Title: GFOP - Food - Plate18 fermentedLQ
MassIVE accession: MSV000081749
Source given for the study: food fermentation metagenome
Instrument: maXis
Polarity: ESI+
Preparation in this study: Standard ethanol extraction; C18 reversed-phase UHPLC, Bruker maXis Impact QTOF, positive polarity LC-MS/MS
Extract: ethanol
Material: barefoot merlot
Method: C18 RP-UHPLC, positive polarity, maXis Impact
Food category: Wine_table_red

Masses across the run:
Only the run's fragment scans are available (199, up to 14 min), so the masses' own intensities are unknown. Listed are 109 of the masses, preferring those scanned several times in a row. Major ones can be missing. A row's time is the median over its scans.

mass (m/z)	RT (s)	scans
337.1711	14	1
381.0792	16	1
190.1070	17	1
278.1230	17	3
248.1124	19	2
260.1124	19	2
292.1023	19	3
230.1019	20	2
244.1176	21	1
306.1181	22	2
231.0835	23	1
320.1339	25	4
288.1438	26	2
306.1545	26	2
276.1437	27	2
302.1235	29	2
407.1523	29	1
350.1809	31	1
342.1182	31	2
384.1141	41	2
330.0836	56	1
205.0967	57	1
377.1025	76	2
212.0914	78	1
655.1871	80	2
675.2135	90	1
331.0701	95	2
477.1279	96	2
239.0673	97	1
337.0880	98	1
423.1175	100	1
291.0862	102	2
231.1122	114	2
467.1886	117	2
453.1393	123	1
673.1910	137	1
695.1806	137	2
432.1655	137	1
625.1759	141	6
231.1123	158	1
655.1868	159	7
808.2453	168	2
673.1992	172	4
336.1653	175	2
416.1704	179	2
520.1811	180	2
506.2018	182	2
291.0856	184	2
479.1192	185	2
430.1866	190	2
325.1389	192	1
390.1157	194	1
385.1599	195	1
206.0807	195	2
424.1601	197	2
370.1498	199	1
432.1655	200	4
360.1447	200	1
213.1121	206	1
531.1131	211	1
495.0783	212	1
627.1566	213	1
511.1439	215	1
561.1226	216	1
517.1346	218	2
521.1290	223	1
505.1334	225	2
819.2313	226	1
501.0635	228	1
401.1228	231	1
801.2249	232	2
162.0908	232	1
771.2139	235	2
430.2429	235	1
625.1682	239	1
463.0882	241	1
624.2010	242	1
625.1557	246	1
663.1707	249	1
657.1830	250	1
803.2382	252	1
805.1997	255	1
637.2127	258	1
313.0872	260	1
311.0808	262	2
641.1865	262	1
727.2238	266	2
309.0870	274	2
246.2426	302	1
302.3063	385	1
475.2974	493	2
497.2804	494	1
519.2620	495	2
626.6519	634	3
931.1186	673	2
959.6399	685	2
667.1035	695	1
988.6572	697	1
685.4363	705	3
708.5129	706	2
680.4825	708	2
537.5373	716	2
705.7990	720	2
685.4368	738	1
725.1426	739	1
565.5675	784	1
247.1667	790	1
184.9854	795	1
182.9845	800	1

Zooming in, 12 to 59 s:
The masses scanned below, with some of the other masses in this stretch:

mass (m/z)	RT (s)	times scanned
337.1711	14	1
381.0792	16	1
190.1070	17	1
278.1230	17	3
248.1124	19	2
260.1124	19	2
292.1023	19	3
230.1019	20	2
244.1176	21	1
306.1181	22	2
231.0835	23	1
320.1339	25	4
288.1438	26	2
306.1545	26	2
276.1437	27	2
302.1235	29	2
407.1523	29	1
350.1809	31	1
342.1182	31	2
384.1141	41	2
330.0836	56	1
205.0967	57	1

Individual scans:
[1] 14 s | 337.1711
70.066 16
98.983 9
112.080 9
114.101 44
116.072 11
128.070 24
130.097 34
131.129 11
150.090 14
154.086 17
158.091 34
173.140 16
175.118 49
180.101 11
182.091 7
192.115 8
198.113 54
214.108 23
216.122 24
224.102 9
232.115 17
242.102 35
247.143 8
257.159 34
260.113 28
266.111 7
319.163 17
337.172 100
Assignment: C12H25N4O7+; most likely C12H24N4O7 as [M+H]+. No structure assigned. Confidence 0.93.
Annotated peaks: 70.066 C4H8N+ | 128.070 C6H10NO2+ | 130.097 C5H12N3O+ | 131.129 C5H15N4+ | 150.090 C7H10N4+• | 154.086 C8H12NO2+ | 173.140 C7H17N4O+ | 175.118 C6H15N4O2+ | 180.101 C10H14NO2+ | 182.091 C8H12N3O2+ | 198.113 C10H16NO3+ | 214.108 C10H16NO4+ | 224.102 C10H14N3O3+ | 242.102 C11H16NO5+ | 257.159 C11H21N4O3+ (CH4O4 lost) | 260.113 C11H18NO6+ (CH7N3O lost) | 337.172 precursor
Chance of each structure for C12H24N4O7 [M+H]+: N2-Fructopyranosylarginine, N=C(N)NCCCC(NCC1(O)OCC(O)C(O)C1O)C(=O)O, p=0.17 | NC(N)=NCCCC(NC(C=O)C(O)C(O)C(O)CO)C(=O)O (in silico), p=0.08 | NC(N)=NCCCC(NC1C(O)OC(CO)C(O)C1O)C(=O)O, p=0.07 | NC(N)=NCCCC(NCC(=O)C(O)C(O)C(O)CO)C(=O)O, p=0.06 | other, p=0.62

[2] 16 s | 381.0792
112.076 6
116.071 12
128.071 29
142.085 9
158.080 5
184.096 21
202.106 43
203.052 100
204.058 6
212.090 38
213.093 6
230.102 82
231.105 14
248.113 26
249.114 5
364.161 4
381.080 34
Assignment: By mass alone: 128.071 C6H10NO2+, 116.071 C5H10NO2+.

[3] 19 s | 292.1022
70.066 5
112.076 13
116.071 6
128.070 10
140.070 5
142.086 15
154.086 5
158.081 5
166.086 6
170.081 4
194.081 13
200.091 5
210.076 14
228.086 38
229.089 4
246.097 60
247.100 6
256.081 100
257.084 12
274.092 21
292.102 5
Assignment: The ion is C11H18NO8+. Confidence 1.00. Class: Carboxylic acids and derivatives.
Annotated peaks: 112.076 C6H10NO+ | 116.071 C5H10NO2+ | 128.070 C6H10NO2+ | 140.070 C7H10NO2+ | 142.086 C7H12NO2+ | 154.086 C8H12NO2+ | 158.081 C7H12NO3+ | 166.086 C9H12NO2+ | 170.081 C8H12NO3+ | 194.081 C10H12NO3+ | 200.091 C9H14NO4+ (C2H4O4 lost) | 210.076 C10H12NO4+ | 228.086 C10H14NO5+ (CH2O2 + H2O lost) | 246.097 C10H16NO6+ (CH2O2 lost) | 256.081 C11H14NO6+ (2 H2O lost) | 274.092 C11H16NO7+ (H2O lost) | 292.102 precursor

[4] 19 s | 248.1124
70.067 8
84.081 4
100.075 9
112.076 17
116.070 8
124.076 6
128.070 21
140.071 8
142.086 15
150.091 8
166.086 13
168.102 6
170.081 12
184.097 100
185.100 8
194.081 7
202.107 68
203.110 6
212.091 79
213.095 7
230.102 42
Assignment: The ion is C10H18NO6+. Confidence 1.00.
Annotated peaks: 84.081 C5H10N+ | 100.075 C5H10NO+ | 112.076 C6H10NO+ | 116.070 C5H10NO2+ | 124.076 C7H10NO+ | 128.070 C6H10NO2+ | 140.071 C7H10NO2+ | 142.086 C7H12NO2+ | 150.091 C9H12NO+ | 166.086 C9H12NO2+ | 168.102 C9H14NO2+ (CH4O4 lost) | 170.081 C8H12NO3+ (C2H6O3 lost) | 184.097 C9H14NO3+ (CH2O2 + H2O lost) | 194.081 C10H12NO3+ (3 H2O lost) | 202.107 C9H16NO4+ (CH2O2 lost) | 212.091 C10H14NO4+ (2 H2O lost) | 230.102 C10H16NO5+ (H2O lost)

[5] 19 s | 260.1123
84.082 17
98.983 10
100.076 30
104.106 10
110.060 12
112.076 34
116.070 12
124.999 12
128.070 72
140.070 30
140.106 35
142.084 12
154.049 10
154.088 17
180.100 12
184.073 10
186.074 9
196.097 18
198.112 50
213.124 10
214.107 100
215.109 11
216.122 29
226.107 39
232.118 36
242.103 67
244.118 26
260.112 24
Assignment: The ion is C11H18NO6+. Confidence 0.99. Class: Carboxylic acids and derivatives.
Annotated peaks: 84.082 C5H10N+ | 100.076 C5H10NO+ | 104.106 C5H14NO+ | 110.060 C6H8NO+ | 112.076 C6H10NO+ | 116.070 C5H10NO2+ | 128.070 C6H10NO2+ | 140.070 C7H10NO2+ | 140.106 C8H14NO+ | 154.049 C7H8NO3+ | 196.097 C10H14NO3+ (CH2O2 + H2O lost) | 198.112 C10H16NO3+ (CH2O3 lost) | 214.107 C10H16NO4+ (CH2O2 lost) | 216.122 C10H18NO4+ (CO2 lost) | 232.118 C10H18NO5+ (CO lost) | 242.103 C11H16NO5+ (H2O lost) | 260.112 precursor

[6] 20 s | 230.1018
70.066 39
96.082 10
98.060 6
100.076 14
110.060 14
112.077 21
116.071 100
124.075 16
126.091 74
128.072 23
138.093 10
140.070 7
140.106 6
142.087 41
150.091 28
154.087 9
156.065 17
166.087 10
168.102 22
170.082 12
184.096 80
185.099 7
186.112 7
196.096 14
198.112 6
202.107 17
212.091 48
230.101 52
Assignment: The ion is C10H16NO5+. Confidence 0.99. Class: Carboxylic acids and derivatives.
Annotated peaks: 98.060 C5H8NO+ | 100.076 C5H10NO+ | 110.060 C6H8NO+ | 116.071 C5H10NO2+ | 124.075 C7H10NO+ | 126.091 C7H12NO+ | 140.070 C7H10NO2+ (C3H6O3 lost) | 140.106 C8H14NO+ (C2H2O4 lost) | 142.087 C7H12NO2+ (C3H4O3 lost) | 150.091 C9H12NO+ (CH4O4 lost) | 156.065 C7H10NO3+ (C3H6O2 lost) | 168.102 C9H14NO2+ (CH2O3 lost) | 184.096 C9H14NO3+ (CH2O2 lost) | 186.112 C9H16NO3+ (CO2 lost) | 202.107 C9H16NO4+ (CO lost) | 212.091 C10H14NO4+ (H2O lost) | 230.101 precursor

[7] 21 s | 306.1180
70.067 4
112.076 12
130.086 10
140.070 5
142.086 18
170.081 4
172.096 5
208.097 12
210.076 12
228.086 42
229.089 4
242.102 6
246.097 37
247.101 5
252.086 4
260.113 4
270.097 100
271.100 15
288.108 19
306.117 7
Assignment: The ion is C12H20NO8+. Confidence 1.00.
Annotated peaks: 112.076 C6H10NO+ | 130.086 C6H12NO2+ | 140.070 C7H10NO2+ | 142.086 C7H12NO2+ | 170.081 C8H12NO3+ | 172.096 C8H14NO3+ | 208.097 C11H14NO3+ | 210.076 C10H12NO4+ | 228.086 C10H14NO5+ (C2H6O3 lost) | 242.102 C11H16NO5+ (CH2O2 + H2O lost) | 246.097 C10H16NO6+ (C2H4O2 lost) | 252.086 C12H14NO5+ (3 H2O lost) | 260.113 C11H18NO6+ (CH2O2 lost) | 270.097 C12H16NO6+ (2 H2O lost) | 288.108 C12H18NO7+ (H2O lost) | 306.117 precursor

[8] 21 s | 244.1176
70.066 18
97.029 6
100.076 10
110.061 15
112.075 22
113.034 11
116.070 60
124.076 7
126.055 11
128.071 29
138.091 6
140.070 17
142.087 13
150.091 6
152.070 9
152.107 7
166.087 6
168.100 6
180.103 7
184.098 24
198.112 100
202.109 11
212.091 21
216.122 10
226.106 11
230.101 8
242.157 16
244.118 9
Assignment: The ion is C11H18NO5+. Confidence 0.99.
Annotated peaks: 70.066 C4H8N+ | 100.076 C5H10NO+ | 112.075 C6H10NO+ | 116.070 C5H10NO2+ | 124.076 C7H10NO+ | 126.055 C6H8NO2+ | 128.071 C6H10NO2+ | 138.091 C8H12NO+ | 140.070 C7H10NO2+ | 142.087 C7H12NO2+ | 150.091 C9H12NO+ (C2H6O4 lost) | 152.070 C8H10NO2+ (C3H8O3 lost) | 152.107 C9H14NO+ (C2H4O4 lost) | 184.098 C9H14NO3+ (C2H4O2 lost) | 198.112 C10H16NO3+ (CH2O2 lost) | 212.091 C10H14NO4+ (CH4O lost) | 216.122 C10H18NO4+ (CO lost) | 230.101 C10H16NO5+ (CH2 lost) | 244.118 precursor

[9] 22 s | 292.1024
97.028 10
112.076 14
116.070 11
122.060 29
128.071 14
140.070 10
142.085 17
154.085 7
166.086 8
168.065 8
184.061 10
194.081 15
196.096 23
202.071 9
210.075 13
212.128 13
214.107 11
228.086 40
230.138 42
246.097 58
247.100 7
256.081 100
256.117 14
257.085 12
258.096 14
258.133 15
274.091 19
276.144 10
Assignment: C11H18NO8+; most likely C11H17NO8 as [M+H]+. No structure assigned. Confidence 0.88. Class: Carboxylic acids and derivatives.
Annotated peaks: 97.028 C5H5O2+ | 112.076 C6H10NO+ | 116.070 C5H10NO2+ | 122.060 C7H8NO+ | 128.071 C6H10NO2+ | 140.070 C7H10NO2+ | 142.085 C7H12NO2+ | 166.086 C9H12NO2+ | 168.065 C8H10NO3+ | 184.061 C8H10NO4+ | 194.081 C10H12NO3+ | 196.096 C10H14NO3+ (CH4O5 lost) | 202.071 C8H12NO5+ (C3H6O3 lost) | 210.075 C10H12NO4+ | 214.107 C10H16NO4+ (CH2O4 lost) | 228.086 C10H14NO5+ (CH2O2 + H2O lost) | 246.097 C10H16NO6+ (CH2O2 lost) | 256.081 C11H14NO6+ (2 H2O lost) | 274.091 C11H16NO7+ (H2O lost)
Chance of each structure for C11H17NO8 [M+H]+: O=C(O)C1CCCN1C(=O)C1OC(O)C(O)C(O)C1O (in silico), p=0.12 | other, p=0.88

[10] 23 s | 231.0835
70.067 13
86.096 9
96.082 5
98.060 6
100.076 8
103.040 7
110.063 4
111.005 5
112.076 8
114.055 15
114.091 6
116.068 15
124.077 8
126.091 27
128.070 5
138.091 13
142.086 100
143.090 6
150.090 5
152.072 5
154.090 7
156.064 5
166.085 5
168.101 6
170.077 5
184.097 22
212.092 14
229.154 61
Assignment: By mass alone: 138.091 C8H12NO+, 114.055 C5H8NO2+, 98.060 C5H8NO+.

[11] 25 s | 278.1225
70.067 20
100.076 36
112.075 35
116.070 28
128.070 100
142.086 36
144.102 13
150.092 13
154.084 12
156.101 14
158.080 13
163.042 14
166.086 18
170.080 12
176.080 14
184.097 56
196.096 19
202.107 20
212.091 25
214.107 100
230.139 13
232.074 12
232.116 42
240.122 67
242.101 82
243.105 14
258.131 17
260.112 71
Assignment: C11H20NO7+; most likely C11H19NO7 as [M+H]+. No structure assigned. Confidence 0.93.
Annotated peaks: 100.076 C5H10NO+ | 112.075 C6H10NO+ | 116.070 C5H10NO2+ | 128.070 C6H10NO2+ | 142.086 C7H12NO2+ | 144.102 C7H14NO2+ | 150.092 C9H12NO+ | 156.101 C8H14NO2+ | 166.086 C9H12NO2+ | 170.080 C8H12NO3+ | 184.097 C9H14NO3+ (C2H6O4 lost) | 196.096 C10H14NO3+ | 202.107 C9H16NO4+ (C2H4O3 lost) | 212.091 C10H14NO4+ | 214.107 C10H16NO4+ (CH2O2 + H2O lost) | 242.101 C11H16NO5+ (2 H2O lost) | 260.112 C11H18NO6+ (H2O lost)
Chance of each structure for C11H19NO7 [M+H]+: O=C(CN1CCCC1C(=O)O)C(O)C(O)C(O)CO, p=0.25 | O=C(O)C1CCCN1CC1(O)OCC(O)C(O)C1O, p=0.12 | N-(1-Deoxy-1-fructosyl)proline, O=C(O)C1CCCN1CC1(O)OC(CO)C(O)C1O, p=0.07 | O=C(O)C1CCCN1C1C(O)OC(CO)C(O)C1O, p=0.05 | other, p=0.51

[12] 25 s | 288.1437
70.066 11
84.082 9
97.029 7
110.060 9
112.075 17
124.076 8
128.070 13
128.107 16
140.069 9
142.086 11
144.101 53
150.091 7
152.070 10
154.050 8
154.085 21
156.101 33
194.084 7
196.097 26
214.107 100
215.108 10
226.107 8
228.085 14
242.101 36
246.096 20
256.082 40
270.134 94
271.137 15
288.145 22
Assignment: The ion is C13H22NO6+. Confidence 1.00. Class: Carboxylic acids and derivatives.
Annotated peaks: 70.066 C4H8N+ | 84.082 C5H10N+ | 97.029 C5H5O2+ | 110.060 C6H8NO+ | 112.075 C6H10NO+ | 124.076 C7H10NO+ | 128.070 C6H10NO2+ | 128.107 C7H14NO+ | 142.086 C7H12NO2+ | 144.101 C7H14NO2+ | 150.091 C9H12NO+ | 152.070 C8H10NO2+ | 154.050 C7H8NO3+ | 154.085 C8H12NO2+ | 156.101 C8H14NO2+ | 196.097 C10H14NO3+ (C3H8O3 lost) | 214.107 C10H16NO4+ (C3H6O2 lost) | 226.107 C11H16NO4+ (C2H6O2 lost) | 242.101 C11H16NO5+ (C2H6O lost) | 246.096 C10H16NO6+ (C3H6 lost) | 270.134 C13H20NO5+ (H2O lost) | 288.145 precursor

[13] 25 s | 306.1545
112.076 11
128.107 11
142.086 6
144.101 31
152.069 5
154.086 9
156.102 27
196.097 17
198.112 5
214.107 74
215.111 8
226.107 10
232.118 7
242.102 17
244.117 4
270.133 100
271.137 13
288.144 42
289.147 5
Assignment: C13H24NO7+; most likely C13H23NO7 as [M+H]+. No structure assigned. Confidence 0.97. Class: Carboxylic acids and derivatives.
Annotated peaks: 112.076 C6H10NO+ | 128.107 C7H14NO+ | 142.086 C7H12NO2+ | 144.101 C7H14NO2+ | 152.069 C8H10NO2+ | 154.086 C8H12NO2+ | 156.102 C8H14NO2+ | 196.097 C10H14NO3+ | 198.112 C10H16NO3+ | 214.107 C10H16NO4+ (C3H8O3 lost) | 226.107 C11H16NO4+ | 232.118 C10H18NO5+ (C3H6O2 lost) | 242.102 C11H16NO5+ | 244.117 C11H18NO5+ (C2H6O2 lost) | 270.133 C13H20NO5+ (2 H2O lost) | 288.144 C13H22NO6+ (H2O lost)
Chance of each structure for C13H23NO7 [M+H]+: CCOC(=O)C1CCCN1CC(=O)C(O)C(O)C(O)CO (in silico), p=0.15 | CCOC(=O)C1CCCN1CC1(O)OC(CO)C(O)C1O (in silico), p=0.03 | CCOC(=O)C1CCCN1CC1(O)OCC(O)C(O)C1O (in silico), p=0.03 | other, p=0.79

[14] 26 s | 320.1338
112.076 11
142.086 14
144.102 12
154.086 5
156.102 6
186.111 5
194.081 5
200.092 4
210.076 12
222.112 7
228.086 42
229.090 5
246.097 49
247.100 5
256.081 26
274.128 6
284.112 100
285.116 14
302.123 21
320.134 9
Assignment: The ion is C13H22NO8+. Confidence 1.00. Class: Carboxylic acids and derivatives.
Annotated peaks: 112.076 C6H10NO+ | 142.086 C7H12NO2+ | 144.102 C7H14NO2+ | 154.086 C8H12NO2+ | 156.102 C8H14NO2+ | 186.111 C9H16NO3+ | 194.081 C10H12NO3+ | 200.092 C9H14NO4+ | 210.076 C10H12NO4+ | 222.112 C12H16NO3+ | 228.086 C10H14NO5+ (C3H8O3 lost) | 246.097 C10H16NO6+ (C3H6O2 lost) | 256.081 C11H14NO6+ | 274.128 C12H20NO6+ (CH2O2 lost) | 284.112 C13H18NO6+ (2 H2O lost) | 302.123 C13H20NO7+ (H2O lost) | 320.134 precursor

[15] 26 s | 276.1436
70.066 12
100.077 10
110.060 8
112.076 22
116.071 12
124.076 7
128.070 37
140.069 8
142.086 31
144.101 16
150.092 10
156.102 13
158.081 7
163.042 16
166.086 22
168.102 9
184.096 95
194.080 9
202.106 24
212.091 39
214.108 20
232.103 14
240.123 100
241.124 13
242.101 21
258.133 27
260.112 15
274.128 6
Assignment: The ion is C12H22NO6+. Confidence 0.99.
Annotated peaks: 70.066 C4H8N+ | 110.060 C6H8NO+ | 112.076 C6H10NO+ | 116.071 C5H10NO2+ | 124.076 C7H10NO+ | 128.070 C6H10NO2+ | 142.086 C7H12NO2+ | 144.101 C7H14NO2+ | 150.092 C9H12NO+ | 156.102 C8H14NO2+ | 158.081 C7H12NO3+ | 166.086 C9H12NO2+ | 168.102 C9H14NO2+ | 184.096 C9H14NO3+ (C3H8O3 lost) | 194.080 C10H12NO3+ | 202.106 C9H16NO4+ (C3H6O2 lost) | 212.091 C10H14NO4+ | 214.108 C10H16NO4+ (C2H6O2 lost) | 240.123 C12H18NO4+ (2 H2O lost) | 242.101 C11H16NO5+ | 258.133 C12H20NO5+ (H2O lost) | 260.112 C11H18NO6+ (CH4 lost)

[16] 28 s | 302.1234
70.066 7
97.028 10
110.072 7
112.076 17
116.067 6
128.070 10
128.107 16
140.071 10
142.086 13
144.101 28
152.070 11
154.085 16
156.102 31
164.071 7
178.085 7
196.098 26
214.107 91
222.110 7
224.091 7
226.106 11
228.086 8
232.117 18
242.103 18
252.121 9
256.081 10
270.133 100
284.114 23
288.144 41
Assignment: Ion formula probably C13H20NO7+. Confidence 0.70.
Annotated peaks: 97.028 C5H5O2+ | 112.076 C6H10NO+ | 128.070 C6H10NO2+ | 128.107 C7H14NO+ | 140.071 C7H10NO2+ | 142.086 C7H12NO2+ | 144.101 C7H14NO2+ | 152.070 C8H10NO2+ | 154.085 C8H12NO2+ | 156.102 C8H14NO2+ | 164.071 C9H10NO2+ | 178.085 C10H12NO2+ | 196.098 C10H14NO3+ | 214.107 C10H16NO4+ (C3H4O3 lost) | 224.091 C11H14NO4+ (C2H6O3 lost) | 226.106 C11H16NO4+ (C2H4O3 lost) | 228.086 C10H14NO5+ (C3H6O2 lost) | 232.117 C10H18NO5+ (C3H2O2 lost) | 242.103 C11H16NO5+ (C2H4O2 lost) | 256.081 C11H14NO6+ (C2H6O lost) | 284.114 C13H18NO6+ (H2O lost)

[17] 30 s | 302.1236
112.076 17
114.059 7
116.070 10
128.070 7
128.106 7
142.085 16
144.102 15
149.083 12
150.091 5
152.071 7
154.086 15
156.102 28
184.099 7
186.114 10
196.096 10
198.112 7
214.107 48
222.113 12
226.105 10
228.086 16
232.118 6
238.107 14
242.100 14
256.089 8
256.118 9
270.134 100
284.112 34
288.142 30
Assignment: Ion formula probably C13H20NO7+. Confidence 0.70.
Annotated peaks: 112.076 C6H10NO+ | 116.070 C5H10NO2+ | 128.070 C6H10NO2+ | 144.102 C7H14NO2+ | 149.083 C9H11NO+• | 150.091 C9H12NO+ | 152.071 C8H10NO2+ | 154.086 C8H12NO2+ | 156.102 C8H14NO2+ | 196.096 C10H14NO3+ | 198.112 C10H16NO3+ | 214.107 C10H16NO4+ (C3H4O3 lost) | 222.113 C12H16NO3+ (CH4O4 lost) | 228.086 C10H14NO5+ (C3H6O2 lost) | 232.118 C10H18NO5+ (C3H2O2 lost) | 238.107 C12H16NO4+ (CH2O2 + H2O lost) | 256.118 C12H18NO5+ (CH2O2 lost) | 284.112 C13H18NO6+ (H2O lost)

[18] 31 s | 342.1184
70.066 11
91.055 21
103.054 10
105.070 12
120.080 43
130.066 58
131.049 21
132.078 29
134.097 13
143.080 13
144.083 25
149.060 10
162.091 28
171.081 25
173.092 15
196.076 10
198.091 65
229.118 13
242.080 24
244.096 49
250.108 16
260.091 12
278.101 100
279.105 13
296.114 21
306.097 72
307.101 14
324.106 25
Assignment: C15H20NO8+; most likely C15H19NO8 as [M+H]+. No structure assigned. Confidence 0.99. Class: Carboxylic acids and derivatives.
Annotated peaks: 70.066 C4H8N+ | 91.055 C7H7+ | 103.054 C8H7+ | 105.070 C8H9+ | 120.080 C8H10N+ | 130.066 C9H8N+ | 131.049 C9H7O+ | 134.097 C9H12N+ | 149.060 C9H9O2+ | 162.091 C10H12NO+ | 171.081 C12H11O+ | 196.076 C13H10NO+ | 198.091 C13H12NO+ | 242.080 C14H12NO3+ | 244.096 C14H14NO3+ | 250.108 C13H16NO4+ (C2H4O4 lost) | 260.091 C14H14NO4+ | 278.101 C14H16NO5+ (CH2O2 + H2O lost) | 296.114 C14H18NO6+ (CH2O2 lost) | 306.097 C15H16NO6+ (2 H2O lost) | 324.106 C15H18NO7+ (H2O lost)
Chance of each structure for C15H19NO8 [M+H]+: O=C(O)C(Cc1ccccc1)NCC(=O)C(O)C(O)C(O)C(=O)O, p=0.13 | O=C(O)C(Cc1ccccc1)NC(=O)C1OC(O)C(O)C(O)C1O (in silico), p=0.11 | other, p=0.76

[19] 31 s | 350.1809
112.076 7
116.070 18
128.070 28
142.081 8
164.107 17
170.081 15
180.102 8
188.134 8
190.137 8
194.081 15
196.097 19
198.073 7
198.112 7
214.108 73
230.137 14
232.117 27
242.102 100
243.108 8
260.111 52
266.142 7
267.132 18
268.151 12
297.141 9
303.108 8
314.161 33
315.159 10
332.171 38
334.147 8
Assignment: Neutral losses: H2O to 332.171, 2 H2O to 314.161. Ranked ion formulas (unconfirmed): C15H28NO8+, score 0.87. If right, neutral C15H27NO8, [M+H]+. Assuming C15H28NO8+: assigned ions: 332.171 C15H26NO7+, 314.161 C15H24NO6+, 260.111 C11H18NO6+, 232.117 C10H18NO5+, 230.137 C11H20NO4+, 214.108 C10H16NO4+, 198.112 C10H16NO3+, 180.102 C10H14NO2+, 170.081 C8H12NO3+, 164.107 C10H14NO+, 128.070 C6H10NO2+, 116.070 C5H10NO2+, 112.076 C6H10NO+.

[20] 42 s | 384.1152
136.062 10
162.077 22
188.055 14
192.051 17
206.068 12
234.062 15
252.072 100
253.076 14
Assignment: Putatively S-N6-succinyladenosine (C14H17N5O8, [M+H]+): O=C(O)CC(Nc1ncnc2c1ncn2C1OC(CO)C(O)C1O)C(=O)O A positional isomer or stereoisomer could give the same spectrum.
Annotated peaks: 136.062 C5H6N5+ protonated adenine | 206.068 C8H8N5O2+ | 252.072 C9H10N5O4+ (piece *n1cnc2c(NC(CC(=O)O)C(=O)O)ncnc21)

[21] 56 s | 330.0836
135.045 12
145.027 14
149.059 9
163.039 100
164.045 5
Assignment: C13H12O9, seen as [M+NH4]+; assigned to caftaric acid, O=C(C=Cc1ccc(O)c(O)c1)OC(C(=O)O)C(O)C(=O)O. Confidence 0.92. Class: Cinnamic acids and derivatives.
Annotated peaks: 135.045 C8H7O2+ (piece *C=Cc1ccc(O)c(O)c1) | 149.059 C9H9O2+ | 163.039 C9H7O3+ caffeoyl acylium
Chance of each structure for C13H12O9 [M+NH4]+: caftaric acid, O=C(C=Cc1ccc(O)c(O)c1)OC(C(=O)O)C(O)C(=O)O, p=0.92 | other, p=0.08

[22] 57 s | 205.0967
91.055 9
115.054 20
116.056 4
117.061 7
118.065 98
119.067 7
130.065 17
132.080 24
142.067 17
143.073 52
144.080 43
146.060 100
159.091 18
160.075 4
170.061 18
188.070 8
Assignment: Neutral formula C11H12N2O2 ([M+H]+); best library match Tryptophan, SMILES NC(Cc1c[nH]c2ccccc12)C(=O)O. Class: Organoheterocyclic compounds > Indoles and derivatives.
Annotated peaks: 91.055 C7H7+ | 115.054 C9H7+ (C2H6N2O2 lost) | 118.065 C8H8N+ (piece *c1c[nH]c2ccccc12) | 130.065 C9H8N+ indolylmethyl (quinolinium) | 132.080 C9H10N+ (piece *Cc1c[nH]c2ccccc12) | 143.073 C10H9N+• | 144.080 C10H10N+ (CH3NO2 lost) | 146.060 C9H8NO+ (C2H5NO lost) | 159.091 C10H11N2+ tryptophan immonium | 188.070 C11H10NO2+ (NH3 lost)

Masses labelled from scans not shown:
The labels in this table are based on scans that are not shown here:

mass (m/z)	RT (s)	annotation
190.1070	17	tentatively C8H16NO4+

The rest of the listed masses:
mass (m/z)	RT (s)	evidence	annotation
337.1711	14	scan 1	probably C12H24N4O7 [M+H]+
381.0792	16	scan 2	unknown
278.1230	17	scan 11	probably C11H19NO7 [M+H]+
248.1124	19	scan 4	C10H18NO6+
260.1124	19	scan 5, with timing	probably [M+H-H2O]+ of the molecule that gives 278.1230 (C11H19NO7)
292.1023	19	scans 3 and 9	probably C11H17NO8 [M+H]+
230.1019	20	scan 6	C10H16NO5+
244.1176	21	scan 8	C11H18NO5+
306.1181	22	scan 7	C12H20NO8+
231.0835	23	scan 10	unknown
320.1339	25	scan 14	C13H22NO8+
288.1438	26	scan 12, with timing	probably [M+H-H2O]+ of the molecule that gives 306.1545 (C13H23NO7)
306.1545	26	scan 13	probably C13H23NO7 [M+H]+
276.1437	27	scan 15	C12H22NO6+
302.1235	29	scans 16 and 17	tentatively C13H20NO7+
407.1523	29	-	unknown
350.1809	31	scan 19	unknown
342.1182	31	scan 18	probably C15H19NO8 [M+H]+
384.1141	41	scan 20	putatively S-N6-succinyladenosine, C14H17N5O8 [M+H]+
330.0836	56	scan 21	caftaric acid, C13H12O9 [M+NH4]+
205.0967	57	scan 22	putatively Tryptophan, C11H12N2O2 [M+H]+

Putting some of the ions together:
- At 17 s, 2 masses probably come from one molecule, C11H19NO7: 278.1230 [M+H]+ and 260.1124 [M+H-H2O]+.
- At 26 s, 2 masses probably come from one molecule, C13H23NO7: 306.1545 [M+H]+ and 288.1438 [M+H-H2O]+.